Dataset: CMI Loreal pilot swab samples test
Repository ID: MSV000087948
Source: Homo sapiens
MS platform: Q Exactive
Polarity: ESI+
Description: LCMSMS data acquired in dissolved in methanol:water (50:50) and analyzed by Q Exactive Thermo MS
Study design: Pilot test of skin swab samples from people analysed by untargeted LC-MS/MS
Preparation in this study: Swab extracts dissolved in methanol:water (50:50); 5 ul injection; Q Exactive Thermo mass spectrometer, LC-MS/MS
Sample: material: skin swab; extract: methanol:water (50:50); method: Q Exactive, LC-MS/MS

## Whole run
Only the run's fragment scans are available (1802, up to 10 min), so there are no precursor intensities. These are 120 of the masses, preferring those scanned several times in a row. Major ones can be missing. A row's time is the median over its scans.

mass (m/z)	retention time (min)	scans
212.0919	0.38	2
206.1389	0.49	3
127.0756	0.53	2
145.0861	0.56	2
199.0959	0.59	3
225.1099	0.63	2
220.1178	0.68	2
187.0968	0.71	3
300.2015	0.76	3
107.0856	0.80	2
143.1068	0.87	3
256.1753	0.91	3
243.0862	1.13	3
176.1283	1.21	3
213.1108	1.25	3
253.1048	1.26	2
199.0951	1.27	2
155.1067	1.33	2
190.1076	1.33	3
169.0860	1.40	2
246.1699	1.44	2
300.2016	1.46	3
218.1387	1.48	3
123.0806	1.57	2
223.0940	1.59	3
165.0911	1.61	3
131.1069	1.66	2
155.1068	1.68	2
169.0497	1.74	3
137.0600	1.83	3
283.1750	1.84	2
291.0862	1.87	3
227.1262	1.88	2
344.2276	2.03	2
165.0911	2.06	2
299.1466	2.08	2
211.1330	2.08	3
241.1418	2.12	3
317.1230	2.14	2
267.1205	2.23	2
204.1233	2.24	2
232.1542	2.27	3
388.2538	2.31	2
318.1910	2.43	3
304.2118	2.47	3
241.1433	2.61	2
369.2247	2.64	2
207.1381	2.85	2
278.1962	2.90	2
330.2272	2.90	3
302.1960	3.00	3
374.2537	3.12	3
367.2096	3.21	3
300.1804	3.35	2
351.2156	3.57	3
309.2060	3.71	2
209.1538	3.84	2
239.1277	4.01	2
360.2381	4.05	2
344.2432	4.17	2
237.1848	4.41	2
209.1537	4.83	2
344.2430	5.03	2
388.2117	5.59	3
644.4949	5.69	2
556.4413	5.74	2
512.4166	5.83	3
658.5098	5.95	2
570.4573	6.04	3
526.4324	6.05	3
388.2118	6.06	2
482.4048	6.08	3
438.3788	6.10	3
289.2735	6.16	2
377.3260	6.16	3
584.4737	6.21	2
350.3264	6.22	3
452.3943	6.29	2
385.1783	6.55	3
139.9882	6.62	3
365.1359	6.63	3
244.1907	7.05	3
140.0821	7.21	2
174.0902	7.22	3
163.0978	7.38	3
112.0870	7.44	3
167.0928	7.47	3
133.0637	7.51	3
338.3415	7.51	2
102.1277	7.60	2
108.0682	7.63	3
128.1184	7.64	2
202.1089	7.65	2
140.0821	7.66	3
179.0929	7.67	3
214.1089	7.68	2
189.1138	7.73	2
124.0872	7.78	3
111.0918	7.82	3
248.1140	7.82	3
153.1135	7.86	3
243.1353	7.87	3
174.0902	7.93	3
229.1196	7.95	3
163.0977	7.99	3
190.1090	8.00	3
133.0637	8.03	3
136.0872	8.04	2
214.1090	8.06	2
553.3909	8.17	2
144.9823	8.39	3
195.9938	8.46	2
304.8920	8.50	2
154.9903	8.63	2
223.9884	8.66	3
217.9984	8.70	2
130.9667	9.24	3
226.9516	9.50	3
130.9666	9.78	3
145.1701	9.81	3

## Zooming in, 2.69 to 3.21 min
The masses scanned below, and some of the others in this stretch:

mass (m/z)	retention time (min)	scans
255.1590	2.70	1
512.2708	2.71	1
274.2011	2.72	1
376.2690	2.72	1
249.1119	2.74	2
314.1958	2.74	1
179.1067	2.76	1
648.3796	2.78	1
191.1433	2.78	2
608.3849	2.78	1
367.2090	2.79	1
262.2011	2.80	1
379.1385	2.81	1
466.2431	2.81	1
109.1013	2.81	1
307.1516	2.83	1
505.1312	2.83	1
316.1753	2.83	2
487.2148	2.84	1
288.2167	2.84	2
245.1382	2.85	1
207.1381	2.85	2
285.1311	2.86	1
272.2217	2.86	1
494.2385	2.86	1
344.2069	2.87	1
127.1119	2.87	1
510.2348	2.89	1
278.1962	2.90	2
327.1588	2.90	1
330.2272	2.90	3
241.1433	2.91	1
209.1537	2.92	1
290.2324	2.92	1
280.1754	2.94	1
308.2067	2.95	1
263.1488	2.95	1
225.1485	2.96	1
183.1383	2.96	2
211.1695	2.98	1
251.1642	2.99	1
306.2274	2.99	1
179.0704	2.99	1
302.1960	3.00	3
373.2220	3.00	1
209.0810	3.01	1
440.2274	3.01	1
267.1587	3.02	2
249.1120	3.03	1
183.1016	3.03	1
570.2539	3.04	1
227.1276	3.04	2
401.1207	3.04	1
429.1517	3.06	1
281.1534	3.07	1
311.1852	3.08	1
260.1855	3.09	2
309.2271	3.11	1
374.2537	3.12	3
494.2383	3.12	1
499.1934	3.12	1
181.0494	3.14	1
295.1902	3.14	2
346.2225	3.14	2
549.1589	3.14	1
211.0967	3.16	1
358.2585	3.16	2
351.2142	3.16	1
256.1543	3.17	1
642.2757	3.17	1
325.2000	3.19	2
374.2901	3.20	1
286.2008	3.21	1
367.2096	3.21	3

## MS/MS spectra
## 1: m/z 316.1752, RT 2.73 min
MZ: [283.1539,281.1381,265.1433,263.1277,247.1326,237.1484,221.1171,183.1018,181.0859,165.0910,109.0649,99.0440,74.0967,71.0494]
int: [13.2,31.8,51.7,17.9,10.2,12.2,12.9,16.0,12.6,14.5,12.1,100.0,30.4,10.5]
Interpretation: Composition C15H26NO6+; not identified further.
Peaks: 71.0494 = C4H7O+ | 99.0440 = C5H7O2+ | 109.0649 = C7H9O+ | 165.0910 = C10H13O2+ | 181.0859 = C10H13O3+ | 183.1018 = C10H15O3+ | 221.1171 = C13H17O3+ | 237.1484 = C14H21O3+ | 263.1277 = C15H19O4+ | 281.1381 = C15H21O5+

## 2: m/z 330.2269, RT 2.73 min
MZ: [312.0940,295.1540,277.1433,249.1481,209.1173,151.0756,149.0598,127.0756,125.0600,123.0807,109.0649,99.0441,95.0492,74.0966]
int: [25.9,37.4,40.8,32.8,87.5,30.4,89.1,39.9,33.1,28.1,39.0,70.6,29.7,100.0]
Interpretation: Composition C17H32NO5+; not identified further. A better scan would help confirm this.
Peaks: 95.0492 = C6H7O+ | 99.0441 = C5H7O2+ | 109.0649 = C7H9O+ | 123.0807 = C8H11O+ | 125.0600 = C7H9O2+ | 127.0756 = C7H11O2+ | 149.0598 = C9H9O2+ | 151.0756 = C9H11O2+ | 249.1481 = C15H21O3+

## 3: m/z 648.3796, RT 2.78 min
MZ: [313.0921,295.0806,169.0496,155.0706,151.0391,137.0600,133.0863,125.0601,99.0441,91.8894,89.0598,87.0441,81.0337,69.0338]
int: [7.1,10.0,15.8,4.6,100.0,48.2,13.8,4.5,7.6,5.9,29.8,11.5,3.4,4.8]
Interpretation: By mass alone: 169.0496 C8H9O4+, 137.0600 C8H9O2+, 133.0863 C6H13O3+, 99.0441 C5H7O2+, 89.0598 C4H9O2+, 87.0441 C4H7O2+. Commonly read as 89.0598 (polyethylene glycol unit), though other structures fit.

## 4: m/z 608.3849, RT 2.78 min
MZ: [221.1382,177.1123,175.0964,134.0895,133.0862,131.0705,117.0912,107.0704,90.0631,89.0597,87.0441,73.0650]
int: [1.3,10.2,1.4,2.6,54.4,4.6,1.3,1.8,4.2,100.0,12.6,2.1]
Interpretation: Tentative: HO-PEG13-OH (C26H54O14, [M+NH4]+), C(COCCOCCOCCOCCOCCOCCOCCOCCO)OCCOCCOCCOCCO, or a close isomer.
Peaks: 73.0650 = C4H9O+ | 87.0441 = C4H7O2+ | 89.0597 = C4H9O2+ | 117.0912 = C6H13O2+ | 133.0862 = C6H13O3+ | 177.1123 = C8H17O4+ | 221.1382 = C10H21O5+

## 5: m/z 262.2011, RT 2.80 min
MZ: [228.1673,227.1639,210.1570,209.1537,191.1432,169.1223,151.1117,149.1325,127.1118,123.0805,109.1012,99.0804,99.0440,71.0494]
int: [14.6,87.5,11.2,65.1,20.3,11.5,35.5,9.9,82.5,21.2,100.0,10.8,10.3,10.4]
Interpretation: C13H28NO4+; most likely C13H24O4 as [M+NH4]+. No structure assigned.
Possible structures for C13H24O4 [M+NH4]+ (probability): CC(=O)CCC(O)C1(C)CCC(C(C)(C)O)O1 (0.11) | something else (0.89)
Peaks: 71.0494 = C4H7O+ | 99.0440 = C5H7O2+ | 99.0804 = C6H11O+ | 109.1012 = C8H13+ | 123.0805 = C8H11O+ | 127.1118 = C8H15O+ | 149.1325 = C11H17+ | 151.1117 = C10H15O+ | 169.1223 = C10H17O2+ | 191.1432 = C13H19O+ | 209.1537 = C13H21O2+ | 227.1639 = C13H23O3+

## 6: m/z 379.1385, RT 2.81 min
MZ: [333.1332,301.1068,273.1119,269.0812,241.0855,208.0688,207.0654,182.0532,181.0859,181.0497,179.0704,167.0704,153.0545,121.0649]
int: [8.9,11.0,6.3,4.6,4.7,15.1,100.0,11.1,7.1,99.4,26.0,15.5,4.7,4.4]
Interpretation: C19H23O8+; most likely C19H22O8 as [M+H]+. No structure assigned.
Possible structures for C19H22O8 [M+H]+ (probability): COc1cc(C(=O)C(CO)c2cc(OC)c(O)c(OC)c2)cc(OC)c1O (0.18) | COc1cc(C(=O)C(CO)Oc2c(OC)cccc2OC)cc(OC)c1O (0.07) | something else (0.75)
Peaks: 121.0649 = C8H9O+ | 153.0545 = C8H9O3+ | 167.0704 = C9H11O3+ | 179.0704 = C10H11O3+ | 181.0497 = C9H9O4+ | 181.0859 = C10H13O3+ | 207.0654 = C11H11O4+ | 241.0855 = C15H13O3+ | 269.0812 = C16H13O4+ | 273.1119 = C16H17O4+ | 301.1068 = C17H17O5+ | 333.1332 = C18H21O6+

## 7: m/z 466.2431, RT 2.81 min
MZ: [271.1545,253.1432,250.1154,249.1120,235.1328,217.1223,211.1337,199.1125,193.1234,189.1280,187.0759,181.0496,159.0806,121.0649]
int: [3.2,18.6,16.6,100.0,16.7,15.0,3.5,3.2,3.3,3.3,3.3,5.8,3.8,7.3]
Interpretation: Tentative composition C24H36NO8+.
Peaks: 121.0649 = C8H9O+ | 181.0496 = C9H9O4+ | 217.1223 = C14H17O2+ | 235.1328 = C14H19O3+ | 249.1120 = C14H17O4+ | 253.1432 = C14H21O4+

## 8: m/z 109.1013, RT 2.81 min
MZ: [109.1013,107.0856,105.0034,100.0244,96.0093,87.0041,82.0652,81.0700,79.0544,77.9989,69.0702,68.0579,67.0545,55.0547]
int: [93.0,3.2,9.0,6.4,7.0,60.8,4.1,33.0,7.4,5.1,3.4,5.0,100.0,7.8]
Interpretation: Composition C8H13+; not identified further.
Peaks: 55.0547 = C4H7+ | 67.0545 = C5H7+ | 79.0544 = C6H7+ | 81.0700 = C6H9+ | 109.1013 = C8H13+ (precursor)

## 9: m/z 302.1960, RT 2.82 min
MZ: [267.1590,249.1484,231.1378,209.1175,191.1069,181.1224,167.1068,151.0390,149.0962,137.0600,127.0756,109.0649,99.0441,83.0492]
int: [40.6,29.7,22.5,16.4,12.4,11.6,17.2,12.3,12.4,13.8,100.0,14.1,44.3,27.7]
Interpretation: Composition C15H28NO5+; not identified further.
Peaks: 83.0492 = C5H7O+ | 99.0441 = C5H7O2+ | 109.0649 = C7H9O+ | 127.0756 = C7H11O2+ | 137.0600 = C8H9O2+ | 149.0962 = C10H13O+ | 151.0390 = C8H7O3+ | 167.1068 = C10H15O2+ | 181.1224 = C11H17O2+ | 191.1069 = C12H15O2+ | 209.1175 = C12H17O3+ | 231.1378 = C15H19O2+ | 249.1484 = C15H21O3+ | 267.1590 = C15H23O4+

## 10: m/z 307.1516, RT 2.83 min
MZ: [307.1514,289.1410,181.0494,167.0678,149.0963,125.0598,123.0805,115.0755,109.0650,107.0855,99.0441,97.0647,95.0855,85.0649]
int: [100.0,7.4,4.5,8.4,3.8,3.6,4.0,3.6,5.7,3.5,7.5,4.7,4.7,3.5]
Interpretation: C15H24NaO5+; most likely C15H24O5 as [M+Na]+. No structure assigned.
Peaks: 85.0649 = C5H9O+ | 95.0855 = C7H11+ | 97.0647 = C6H9O+ | 99.0441 = C5H7O2+ | 107.0855 = C8H11+ | 109.0650 = C7H9O+ | 115.0755 = C6H11O2+ | 123.0805 = C8H11O+ | 125.0598 = C7H9O2+ | 149.0963 = C10H13O+ | 167.0678 = C7H12NaO3+ | 181.0494 = C9H9O4+ | 289.1410 = C15H22NaO4+ | 307.1514 = C15H24NaO5+ (precursor)

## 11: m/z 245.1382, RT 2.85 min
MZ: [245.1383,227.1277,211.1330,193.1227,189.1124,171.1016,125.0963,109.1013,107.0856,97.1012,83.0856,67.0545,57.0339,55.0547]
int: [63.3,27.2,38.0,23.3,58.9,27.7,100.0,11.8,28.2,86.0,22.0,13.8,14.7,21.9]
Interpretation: Composition C12H21O5+; not identified further.
Peaks: 55.0547 = C4H7+ | 57.0339 = C3H5O+ | 67.0545 = C5H7+ | 83.0856 = C6H11+ | 97.1012 = C7H13+ | 107.0856 = C8H11+ | 109.1013 = C8H13+ | 125.0963 = C8H13O+ | 171.1016 = C9H15O3+ | 189.1124 = C9H17O4+ | 227.1277 = C12H19O4+ | 245.1383 = C12H21O5+ (precursor)

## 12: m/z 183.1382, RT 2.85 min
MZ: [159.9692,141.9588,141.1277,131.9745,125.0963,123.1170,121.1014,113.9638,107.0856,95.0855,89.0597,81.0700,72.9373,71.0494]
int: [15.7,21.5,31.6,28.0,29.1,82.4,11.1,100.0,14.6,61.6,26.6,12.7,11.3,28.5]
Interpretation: C11H19O2+; most likely C11H18O2 as [M+H]+. No structure assigned.
Peaks: 71.0494 = C4H7O+ | 81.0700 = C6H9+ | 95.0855 = C7H11+ | 107.0856 = C8H11+ | 121.1014 = C9H13+ | 123.1170 = C9H15+ | 125.0963 = C8H13O+ | 141.1277 = C9H17O+

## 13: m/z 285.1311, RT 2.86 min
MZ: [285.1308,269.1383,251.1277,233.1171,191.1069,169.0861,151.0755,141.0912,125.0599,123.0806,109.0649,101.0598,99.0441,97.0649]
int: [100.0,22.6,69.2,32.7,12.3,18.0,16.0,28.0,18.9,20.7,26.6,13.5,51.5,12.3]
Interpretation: Tentative composition C12H22NaO6+. This ion alone may not settle the call.
Peaks: 97.0649 = C6H9O+ | 99.0441 = C5H7O2+ | 101.0598 = C5H9O2+ | 109.0649 = C7H9O+ | 123.0806 = C8H11O+ | 125.0599 = C7H9O2+ | 141.0912 = C8H13O2+ | 151.0755 = C9H11O2+ | 169.0861 = C9H13O3+ | 191.1069 = C12H15O2+ | 285.1308 = C12H22NaO6+ (precursor)

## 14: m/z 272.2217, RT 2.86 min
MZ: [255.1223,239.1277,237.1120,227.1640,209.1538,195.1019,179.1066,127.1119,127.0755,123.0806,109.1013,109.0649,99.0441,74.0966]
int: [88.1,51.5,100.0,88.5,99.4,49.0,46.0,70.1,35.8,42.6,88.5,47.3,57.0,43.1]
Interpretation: Composition C15H30NO3+; not identified further.
Peaks: 99.0441 = C5H7O2+ | 109.0649 = C7H9O+ | 109.1013 = C8H13+ | 123.0806 = C8H11O+ | 127.0755 = C7H11O2+ | 127.1119 = C8H15O+ | 209.1538 = C13H21O2+ | 227.1640 = C13H23O3+

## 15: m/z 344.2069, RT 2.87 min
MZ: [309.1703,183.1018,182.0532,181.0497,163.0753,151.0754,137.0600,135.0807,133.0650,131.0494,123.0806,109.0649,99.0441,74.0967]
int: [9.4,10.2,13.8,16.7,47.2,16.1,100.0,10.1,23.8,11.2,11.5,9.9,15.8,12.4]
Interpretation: C17H30NO6+; most likely C17H26O6 as [M+NH4]+. No structure assigned.
Peaks: 99.0441 = C5H7O2+ | 109.0649 = C7H9O+ | 123.0806 = C8H11O+ | 131.0494 = C9H7O+ | 133.0650 = C9H9O+ | 135.0807 = C9H11O+ | 137.0600 = C8H9O2+ | 151.0754 = C9H11O2+ | 163.0753 = C10H11O2+ | 181.0497 = C9H9O4+ | 183.1018 = C10H15O3+ | 309.1703 = C17H25O5+

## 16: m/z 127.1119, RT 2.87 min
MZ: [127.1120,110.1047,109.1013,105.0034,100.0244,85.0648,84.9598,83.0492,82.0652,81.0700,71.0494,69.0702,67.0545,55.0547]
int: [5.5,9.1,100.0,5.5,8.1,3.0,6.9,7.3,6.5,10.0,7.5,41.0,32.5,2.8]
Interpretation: Composition C8H15O+; not identified further.
Peaks: 67.0545 = C5H7+ | 69.0702 = C5H9+ | 71.0494 = C4H7O+ | 81.0700 = C6H9+ | 83.0492 = C5H7O+ | 109.1013 = C8H13+ | 127.1120 = C8H15O+ (precursor)

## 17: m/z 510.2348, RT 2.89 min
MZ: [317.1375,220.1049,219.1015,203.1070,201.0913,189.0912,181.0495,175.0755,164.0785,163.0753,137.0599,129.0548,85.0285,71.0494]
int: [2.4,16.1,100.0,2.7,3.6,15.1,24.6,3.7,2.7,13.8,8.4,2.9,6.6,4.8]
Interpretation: Tentative composition C25H36NO10+.
Possible structures for C25H32O10 [M+NH4]+ (probability): Massonianoside B, COc1cc(C2Oc3c(O)cc(CCCO)cc3C2CO)ccc1OC1OC(C)C(O)C(O)C1O (0.08) | Schizandriside, COc1cc(C2c3cc(O)c(OC)cc3CC(CO)C2COC2OCC(O)C(O)C2O)ccc1O (0.05) | Isolariciresinol 9'-O-arabinofuranoside, COc1cc(C2c3cc(O)c(OC)cc3CC(CO)C2COC2OC(CO)C(O)C2O)ccc1O (0.03) | something else (0.84)
Peaks: 71.0494 = C4H7O+ | 85.0285 = C4H5O2+ | 137.0599 = C8H9O2+ | 163.0753 = C10H11O2+ | 181.0495 = C9H9O4+ | 189.0912 = C12H13O2+ | 219.1015 = C13H15O3+

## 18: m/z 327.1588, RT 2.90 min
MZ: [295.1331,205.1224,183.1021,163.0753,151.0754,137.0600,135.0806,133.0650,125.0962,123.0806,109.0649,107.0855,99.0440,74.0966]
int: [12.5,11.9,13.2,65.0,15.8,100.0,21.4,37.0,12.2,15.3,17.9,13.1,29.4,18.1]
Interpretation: Composition C20H23O4+; not identified further.
Peaks: 99.0440 = C5H7O2+ | 107.0855 = C8H11+ | 109.0649 = C7H9O+ | 123.0806 = C8H11O+ | 125.0962 = C8H13O+ | 133.0650 = C9H9O+ | 135.0806 = C9H11O+ | 137.0600 = C8H9O2+ | 151.0754 = C9H11O2+ | 163.0753 = C10H11O2+ | 183.1021 = C10H15O3+ | 205.1224 = C13H17O2+ | 295.1331 = C19H19O3+

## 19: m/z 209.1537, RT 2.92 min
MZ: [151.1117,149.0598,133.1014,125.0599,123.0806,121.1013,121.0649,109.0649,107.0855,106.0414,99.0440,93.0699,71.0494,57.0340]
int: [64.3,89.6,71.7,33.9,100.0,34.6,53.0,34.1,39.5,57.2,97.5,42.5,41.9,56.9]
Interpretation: Composition C13H21O2+; not identified further.
Peaks: 57.0340 = C3H5O+ | 71.0494 = C4H7O+ | 93.0699 = C7H9+ | 99.0440 = C5H7O2+ | 106.0414 = C7H6O+• | 107.0855 = C8H11+ | 109.0649 = C7H9O+ | 121.0649 = C8H9O+ | 121.1013 = C9H13+ | 123.0806 = C8H11O+ | 125.0599 = C7H9O2+ | 133.1014 = C10H13+ | 151.1117 = C10H15O+

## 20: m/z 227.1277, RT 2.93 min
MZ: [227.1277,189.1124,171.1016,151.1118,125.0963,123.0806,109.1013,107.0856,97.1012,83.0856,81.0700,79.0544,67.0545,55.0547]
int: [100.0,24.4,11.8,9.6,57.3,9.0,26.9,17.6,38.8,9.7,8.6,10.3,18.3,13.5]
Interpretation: Composition C12H19O4+; not identified further. Possibly formed in the source.
Peaks: 55.0547 = C4H7+ | 67.0545 = C5H7+ | 79.0544 = C6H7+ | 81.0700 = C6H9+ | 83.0856 = C6H11+ | 97.1012 = C7H13+ | 107.0856 = C8H11+ | 109.1013 = C8H13+ | 123.0806 = C8H11O+ | 125.0963 = C8H13O+ | 151.1118 = C10H15O+ | 171.1016 = C9H15O3+ | 189.1124 = C9H17O4+ | 227.1277 = C12H19O4+ (precursor)

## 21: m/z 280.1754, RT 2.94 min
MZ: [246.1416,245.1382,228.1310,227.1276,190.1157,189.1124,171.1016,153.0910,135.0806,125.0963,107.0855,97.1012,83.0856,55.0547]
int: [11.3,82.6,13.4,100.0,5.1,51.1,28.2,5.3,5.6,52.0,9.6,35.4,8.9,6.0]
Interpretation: C12H26NO6+; most likely C12H22O6 as [M+NH4]+. No structure assigned.
Peaks: 55.0547 = C4H7+ | 83.0856 = C6H11+ | 97.1012 = C7H13+ | 107.0855 = C8H11+ | 125.0963 = C8H13O+ | 135.0806 = C9H11O+ | 153.0910 = C9H13O2+ | 171.1016 = C9H15O3+ | 189.1124 = C9H17O4+ | 227.1276 = C12H19O4+ | 245.1382 = C12H21O5+

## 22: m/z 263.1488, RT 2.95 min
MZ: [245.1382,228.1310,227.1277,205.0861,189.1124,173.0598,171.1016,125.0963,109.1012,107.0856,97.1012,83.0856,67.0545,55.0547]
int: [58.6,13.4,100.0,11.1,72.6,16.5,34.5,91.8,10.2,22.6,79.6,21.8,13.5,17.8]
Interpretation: Appears at about the same time as scan 21, and together they fit one molecule, C12H22O6, as [M+NH4]+ there and [M+H]+ here. [M+H]+ of C12H22O6. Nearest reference: MG 9:1;O2; the fit is partial. The places of the oxygens and of any double bond are not determined.
Peaks: 55.0547 = C4H7+ | 67.0545 = C5H7+ | 83.0856 = C6H11+ | 97.1012 = C7H13+ | 107.0856 = C8H11+ | 109.1012 = C8H13+ | 125.0963 = C8H13O+ | 171.1016 = C9H15O3+ | 189.1124 = C9H17O4+ | 227.1277 = C12H19O4+ | 245.1382 = C12H21O5+

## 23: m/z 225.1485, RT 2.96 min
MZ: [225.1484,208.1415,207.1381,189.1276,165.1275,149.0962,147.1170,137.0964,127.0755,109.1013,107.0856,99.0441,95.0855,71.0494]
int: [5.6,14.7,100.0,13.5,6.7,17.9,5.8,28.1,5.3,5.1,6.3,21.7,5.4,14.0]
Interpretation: Composition C13H21O3+; not identified further.
Peaks: 71.0494 = C4H7O+ | 95.0855 = C7H11+ | 99.0441 = C5H7O2+ | 107.0856 = C8H11+ | 109.1013 = C8H13+ | 127.0755 = C7H11O2+ | 137.0964 = C9H13O+ | 147.1170 = C11H15+ | 149.0962 = C10H13O+ | 165.1275 = C11H17O+ | 189.1276 = C13H17O+ | 207.1381 = C13H19O2+ | 225.1484 = C13H21O3+ (precursor)

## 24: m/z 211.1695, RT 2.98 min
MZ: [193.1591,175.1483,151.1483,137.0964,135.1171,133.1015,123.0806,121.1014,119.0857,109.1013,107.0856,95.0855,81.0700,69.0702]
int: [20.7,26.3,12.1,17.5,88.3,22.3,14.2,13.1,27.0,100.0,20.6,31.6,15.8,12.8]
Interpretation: Composition C13H23O2+; not identified further.
Peaks: 69.0702 = C5H9+ | 81.0700 = C6H9+ | 95.0855 = C7H11+ | 107.0856 = C8H11+ | 109.1013 = C8H13+ | 121.1014 = C9H13+ | 123.0806 = C8H11O+ | 133.1015 = C10H13+ | 135.1171 = C10H15+ | 137.0964 = C9H13O+ | 151.1483 = C11H19+ | 175.1483 = C13H19+ | 193.1591 = C13H21O+

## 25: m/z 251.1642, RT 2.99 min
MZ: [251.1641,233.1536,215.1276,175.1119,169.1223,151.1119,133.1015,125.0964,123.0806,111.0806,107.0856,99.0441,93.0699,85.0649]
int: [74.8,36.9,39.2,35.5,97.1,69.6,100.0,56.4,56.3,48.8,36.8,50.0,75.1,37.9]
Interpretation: Composition C15H23O3+; not identified further.
Peaks: 85.0649 = C5H9O+ | 93.0699 = C7H9+ | 99.0441 = C5H7O2+ | 107.0856 = C8H11+ | 111.0806 = C7H11O+ | 123.0806 = C8H11O+ | 125.0964 = C8H13O+ | 133.1015 = C10H13+ | 151.1119 = C10H15O+ | 169.1223 = C10H17O2+ | 175.1119 = C12H15O+ | 233.1536 = C15H21O2+ | 251.1641 = C15H23O3+ (precursor)

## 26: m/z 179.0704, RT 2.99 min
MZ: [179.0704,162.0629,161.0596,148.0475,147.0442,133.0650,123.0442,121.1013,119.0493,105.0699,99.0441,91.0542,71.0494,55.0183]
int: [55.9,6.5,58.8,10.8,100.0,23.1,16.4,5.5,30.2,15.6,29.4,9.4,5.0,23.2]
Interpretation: Coniferyl aldehyde, C10H10O3, [M+H]+, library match (level 2). SMILES COc1cc(C=CC=O)ccc1O.
Peaks: 55.0183 = C3H3O+ | 91.0542 = C7H7+ benzyl/tropylium | 105.0699 = C8H9+ | 119.0493 = C8H7O+ | 123.0442 = C7H7O2+ | 133.0650 = C9H9O+ | 147.0442 = C9H7O2+ coumaroyl acylium | 161.0596 = C10H9O2+ | 179.0704 = C10H11O3+ (precursor)

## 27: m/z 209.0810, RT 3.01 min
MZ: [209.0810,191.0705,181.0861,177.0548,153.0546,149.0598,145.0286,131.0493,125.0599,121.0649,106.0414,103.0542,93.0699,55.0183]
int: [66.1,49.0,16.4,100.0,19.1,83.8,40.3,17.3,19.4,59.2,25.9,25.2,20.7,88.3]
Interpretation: Formula C11H12O4, ion [M+H]+. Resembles Sinapaldehyde (COc1cc(C=CC=O)cc(OC)c1O) but not peak for peak; possibly an isomer.
Peaks: 55.0183 = C3H3O+ | 93.0699 = C7H9+ | 103.0542 = C8H7+ | 121.0649 = C8H9O+ | 131.0493 = C9H7O+ | 145.0286 = C9H5O2+ | 149.0598 = C9H9O2+ | 153.0546 = C8H9O3+ | 177.0548 = C10H9O3+ | 191.0705 = C11H11O3+ | 209.0810 = C11H13O4+ (precursor)

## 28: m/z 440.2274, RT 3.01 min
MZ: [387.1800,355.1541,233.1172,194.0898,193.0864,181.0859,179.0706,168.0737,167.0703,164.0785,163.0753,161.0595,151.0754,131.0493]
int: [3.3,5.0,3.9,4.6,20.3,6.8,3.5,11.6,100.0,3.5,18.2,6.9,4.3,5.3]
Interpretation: [M+NH4]+ of C22H30O8; best candidate, uncertain: 5,5'-Dimethoxysecoisolariciresinol, COc1cc(CC(CO)C(CO)Cc2cc(OC)c(O)c(OC)c2)cc(OC)c1O.
Possible structures for C22H30O8 [M+NH4]+ (probability): 5,5'-Dimethoxysecoisolariciresinol, COc1cc(CC(CO)C(CO)Cc2cc(OC)c(O)c(OC)c2)cc(OC)c1O (0.53) | something else (0.47)
Peaks: 131.0493 = C9H7O+ | 151.0754 = C9H11O2+ | 161.0595 = C10H9O2+ | 163.0753 = C10H11O2+ | 167.0703 = C9H11O3+ | 181.0859 = C10H13O3+ | 193.0864 = C11H13O3+ | 355.1541 = C21H23O5+

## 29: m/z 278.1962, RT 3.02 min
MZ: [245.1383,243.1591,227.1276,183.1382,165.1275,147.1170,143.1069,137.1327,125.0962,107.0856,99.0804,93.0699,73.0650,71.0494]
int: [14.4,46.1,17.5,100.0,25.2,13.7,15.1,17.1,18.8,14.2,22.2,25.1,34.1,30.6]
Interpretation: C13H28NO5+; most likely C13H24O5 as [M+NH4]+. No structure assigned.
Peaks: 71.0494 = C4H7O+ | 73.0650 = C4H9O+ | 93.0699 = C7H9+ | 99.0804 = C6H11O+ | 107.0856 = C8H11+ | 125.0962 = C8H13O+ | 137.1327 = C10H17+ | 143.1069 = C8H15O2+ | 147.1170 = C11H15+ | 165.1275 = C11H17O+ | 183.1382 = C11H19O2+ | 243.1591 = C13H23O4+

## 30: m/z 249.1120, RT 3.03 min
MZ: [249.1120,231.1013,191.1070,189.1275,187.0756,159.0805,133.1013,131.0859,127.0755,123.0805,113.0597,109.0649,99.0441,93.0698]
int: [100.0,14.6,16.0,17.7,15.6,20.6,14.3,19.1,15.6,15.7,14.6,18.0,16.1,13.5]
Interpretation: Composition C14H17O4+; not identified further.
Peaks: 93.0698 = C7H9+ | 99.0441 = C5H7O2+ | 109.0649 = C7H9O+ | 113.0597 = C6H9O2+ | 123.0805 = C8H11O+ | 127.0755 = C7H11O2+ | 131.0859 = C10H11+ | 133.1013 = C10H13+ | 159.0805 = C11H11O+ | 187.0756 = C12H11O2+ | 191.1070 = C12H15O2+ | 231.1013 = C14H15O3+ | 249.1120 = C14H17O4+ (precursor)

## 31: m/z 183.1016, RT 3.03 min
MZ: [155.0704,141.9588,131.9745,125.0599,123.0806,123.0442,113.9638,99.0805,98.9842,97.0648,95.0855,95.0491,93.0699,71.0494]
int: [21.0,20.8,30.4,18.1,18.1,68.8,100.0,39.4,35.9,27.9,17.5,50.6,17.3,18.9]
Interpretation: C10H15O3+; most likely C10H14O3 as [M+H]+. No structure assigned.
Peaks: 71.0494 = C4H7O+ | 93.0699 = C7H9+ | 95.0491 = C6H7O+ | 95.0855 = C7H11+ | 97.0648 = C6H9O+ | 99.0805 = C6H11O+ | 123.0442 = C7H7O2+ | 123.0806 = C8H11O+ | 125.0599 = C7H9O2+ | 155.0704 = C8H11O3+

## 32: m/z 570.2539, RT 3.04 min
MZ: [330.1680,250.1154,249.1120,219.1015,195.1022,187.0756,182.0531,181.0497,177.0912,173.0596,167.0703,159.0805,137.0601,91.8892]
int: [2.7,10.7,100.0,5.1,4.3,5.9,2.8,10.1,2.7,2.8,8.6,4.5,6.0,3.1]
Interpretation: C27H40NO12+; most likely C27H36O12 as [M+NH4]+. No structure assigned.
Peaks: 137.0601 = C8H9O2+ | 159.0805 = C11H11O+ | 167.0703 = C9H11O3+ | 181.0497 = C9H9O4+ | 187.0756 = C12H11O2+ | 195.1022 = C11H15O3+ | 219.1015 = C13H15O3+ | 249.1120 = C14H17O4+

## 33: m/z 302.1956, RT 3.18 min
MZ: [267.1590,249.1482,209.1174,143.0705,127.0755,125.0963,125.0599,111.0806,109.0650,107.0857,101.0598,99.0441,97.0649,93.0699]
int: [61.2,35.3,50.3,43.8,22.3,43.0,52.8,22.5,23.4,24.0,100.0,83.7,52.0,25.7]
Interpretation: Tentative composition C15H28NO5+.
Peaks: 93.0699 = C7H9+ | 97.0649 = C6H9O+ | 99.0441 = C5H7O2+ | 101.0598 = C5H9O2+ | 107.0857 = C8H11+ | 109.0650 = C7H9O+ | 111.0806 = C7H11O+ | 125.0599 = C7H9O2+ | 125.0963 = C8H13O+ | 127.0755 = C7H11O2+ | 143.0705 = C7H11O3+ | 209.1174 = C12H17O3+ | 249.1482 = C15H21O3+ | 267.1590 = C15H23O4+

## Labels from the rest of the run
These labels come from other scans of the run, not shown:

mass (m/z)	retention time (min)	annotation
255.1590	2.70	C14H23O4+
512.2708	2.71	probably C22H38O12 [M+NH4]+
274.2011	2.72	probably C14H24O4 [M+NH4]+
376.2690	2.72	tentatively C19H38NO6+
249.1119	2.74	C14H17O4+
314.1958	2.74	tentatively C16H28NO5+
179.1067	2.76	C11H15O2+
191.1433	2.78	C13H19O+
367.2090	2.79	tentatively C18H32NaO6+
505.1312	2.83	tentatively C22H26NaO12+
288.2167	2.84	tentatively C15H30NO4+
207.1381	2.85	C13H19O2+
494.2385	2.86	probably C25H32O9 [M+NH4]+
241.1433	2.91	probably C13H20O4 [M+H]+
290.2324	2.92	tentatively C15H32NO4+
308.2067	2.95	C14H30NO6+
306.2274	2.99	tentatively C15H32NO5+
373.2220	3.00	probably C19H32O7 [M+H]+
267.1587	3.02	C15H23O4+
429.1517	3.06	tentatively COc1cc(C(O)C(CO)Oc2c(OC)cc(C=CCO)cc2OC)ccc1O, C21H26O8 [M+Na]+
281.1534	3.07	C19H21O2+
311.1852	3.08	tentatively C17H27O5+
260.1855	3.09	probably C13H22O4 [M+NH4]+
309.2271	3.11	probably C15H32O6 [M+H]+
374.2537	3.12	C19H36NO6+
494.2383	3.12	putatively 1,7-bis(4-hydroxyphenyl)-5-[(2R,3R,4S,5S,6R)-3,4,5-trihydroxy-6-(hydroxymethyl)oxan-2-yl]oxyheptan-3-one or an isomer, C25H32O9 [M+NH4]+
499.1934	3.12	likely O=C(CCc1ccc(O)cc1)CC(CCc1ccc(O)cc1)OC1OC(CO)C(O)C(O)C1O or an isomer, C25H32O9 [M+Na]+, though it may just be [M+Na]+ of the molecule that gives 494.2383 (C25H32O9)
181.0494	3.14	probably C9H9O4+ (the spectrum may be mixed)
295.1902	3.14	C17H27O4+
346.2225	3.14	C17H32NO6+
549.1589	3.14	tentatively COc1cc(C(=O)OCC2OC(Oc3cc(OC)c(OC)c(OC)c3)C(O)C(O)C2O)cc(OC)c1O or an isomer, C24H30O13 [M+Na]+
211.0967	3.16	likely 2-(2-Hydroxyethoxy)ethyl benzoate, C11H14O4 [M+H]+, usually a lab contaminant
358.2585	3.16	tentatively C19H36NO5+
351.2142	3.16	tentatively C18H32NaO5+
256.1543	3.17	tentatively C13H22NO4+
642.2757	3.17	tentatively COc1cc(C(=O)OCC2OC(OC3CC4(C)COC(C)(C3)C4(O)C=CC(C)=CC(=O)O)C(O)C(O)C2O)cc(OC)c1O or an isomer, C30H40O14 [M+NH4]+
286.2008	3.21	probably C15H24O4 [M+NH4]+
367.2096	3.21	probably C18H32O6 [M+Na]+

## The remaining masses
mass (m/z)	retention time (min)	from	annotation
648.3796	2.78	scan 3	not assigned
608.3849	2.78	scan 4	tentatively HO-PEG13-OH or an isomer, C26H54O14 [M+NH4]+, usually a lab contaminant
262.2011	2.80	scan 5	probably C13H24O4 [M+NH4]+
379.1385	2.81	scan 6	probably C19H22O8 [M+H]+
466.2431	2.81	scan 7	tentatively C24H36NO8+
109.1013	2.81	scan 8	C8H13+
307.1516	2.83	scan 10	probably C15H24O5 [M+Na]+
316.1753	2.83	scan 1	C15H26NO6+
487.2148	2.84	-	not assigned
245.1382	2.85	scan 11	C12H21O5+
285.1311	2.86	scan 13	tentatively C12H22NaO6+
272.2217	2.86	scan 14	C15H30NO3+
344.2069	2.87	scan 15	probably C17H26O6 [M+NH4]+
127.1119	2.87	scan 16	C8H15O+
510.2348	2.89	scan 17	tentatively C25H36NO10+
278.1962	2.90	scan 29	probably C13H24O5 [M+NH4]+
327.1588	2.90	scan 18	C20H23O4+
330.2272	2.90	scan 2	probably C17H32NO5+
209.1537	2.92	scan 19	C13H21O2+
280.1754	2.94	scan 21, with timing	probably [M+NH4]+ of the molecule that gives 263.1488 (tentatively MG 9:1;O2 or an isomer)
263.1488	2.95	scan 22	tentatively MG 9:1;O2 or an isomer, C12H22O6 [M+H]+
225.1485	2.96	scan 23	C13H21O3+
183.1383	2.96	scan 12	probably C11H18O2 [M+H]+
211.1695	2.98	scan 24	C13H23O2+
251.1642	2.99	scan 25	C15H23O3+
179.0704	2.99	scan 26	putatively Coniferyl aldehyde, C10H10O3 [M+H]+
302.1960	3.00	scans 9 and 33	C15H28NO5+
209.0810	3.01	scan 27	tentatively Sinapaldehyde or an isomer, C11H12O4 [M+H]+
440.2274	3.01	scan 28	tentatively 5,5'-Dimethoxysecoisolariciresinol, C22H30O8 [M+NH4]+
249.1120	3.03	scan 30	C14H17O4+
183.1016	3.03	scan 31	probably C10H14O3 [M+H]+
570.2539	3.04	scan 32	probably C27H36O12 [M+NH4]+
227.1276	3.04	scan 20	C12H19O4+
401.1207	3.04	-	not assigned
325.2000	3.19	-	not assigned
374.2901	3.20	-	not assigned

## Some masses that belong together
- At 2.95 min, 2 masses probably come from one molecule, tentatively MG 9:1;O2 or an isomer (C12H22O6): 263.1488 [M+H]+ and 280.1754 [M+NH4]+.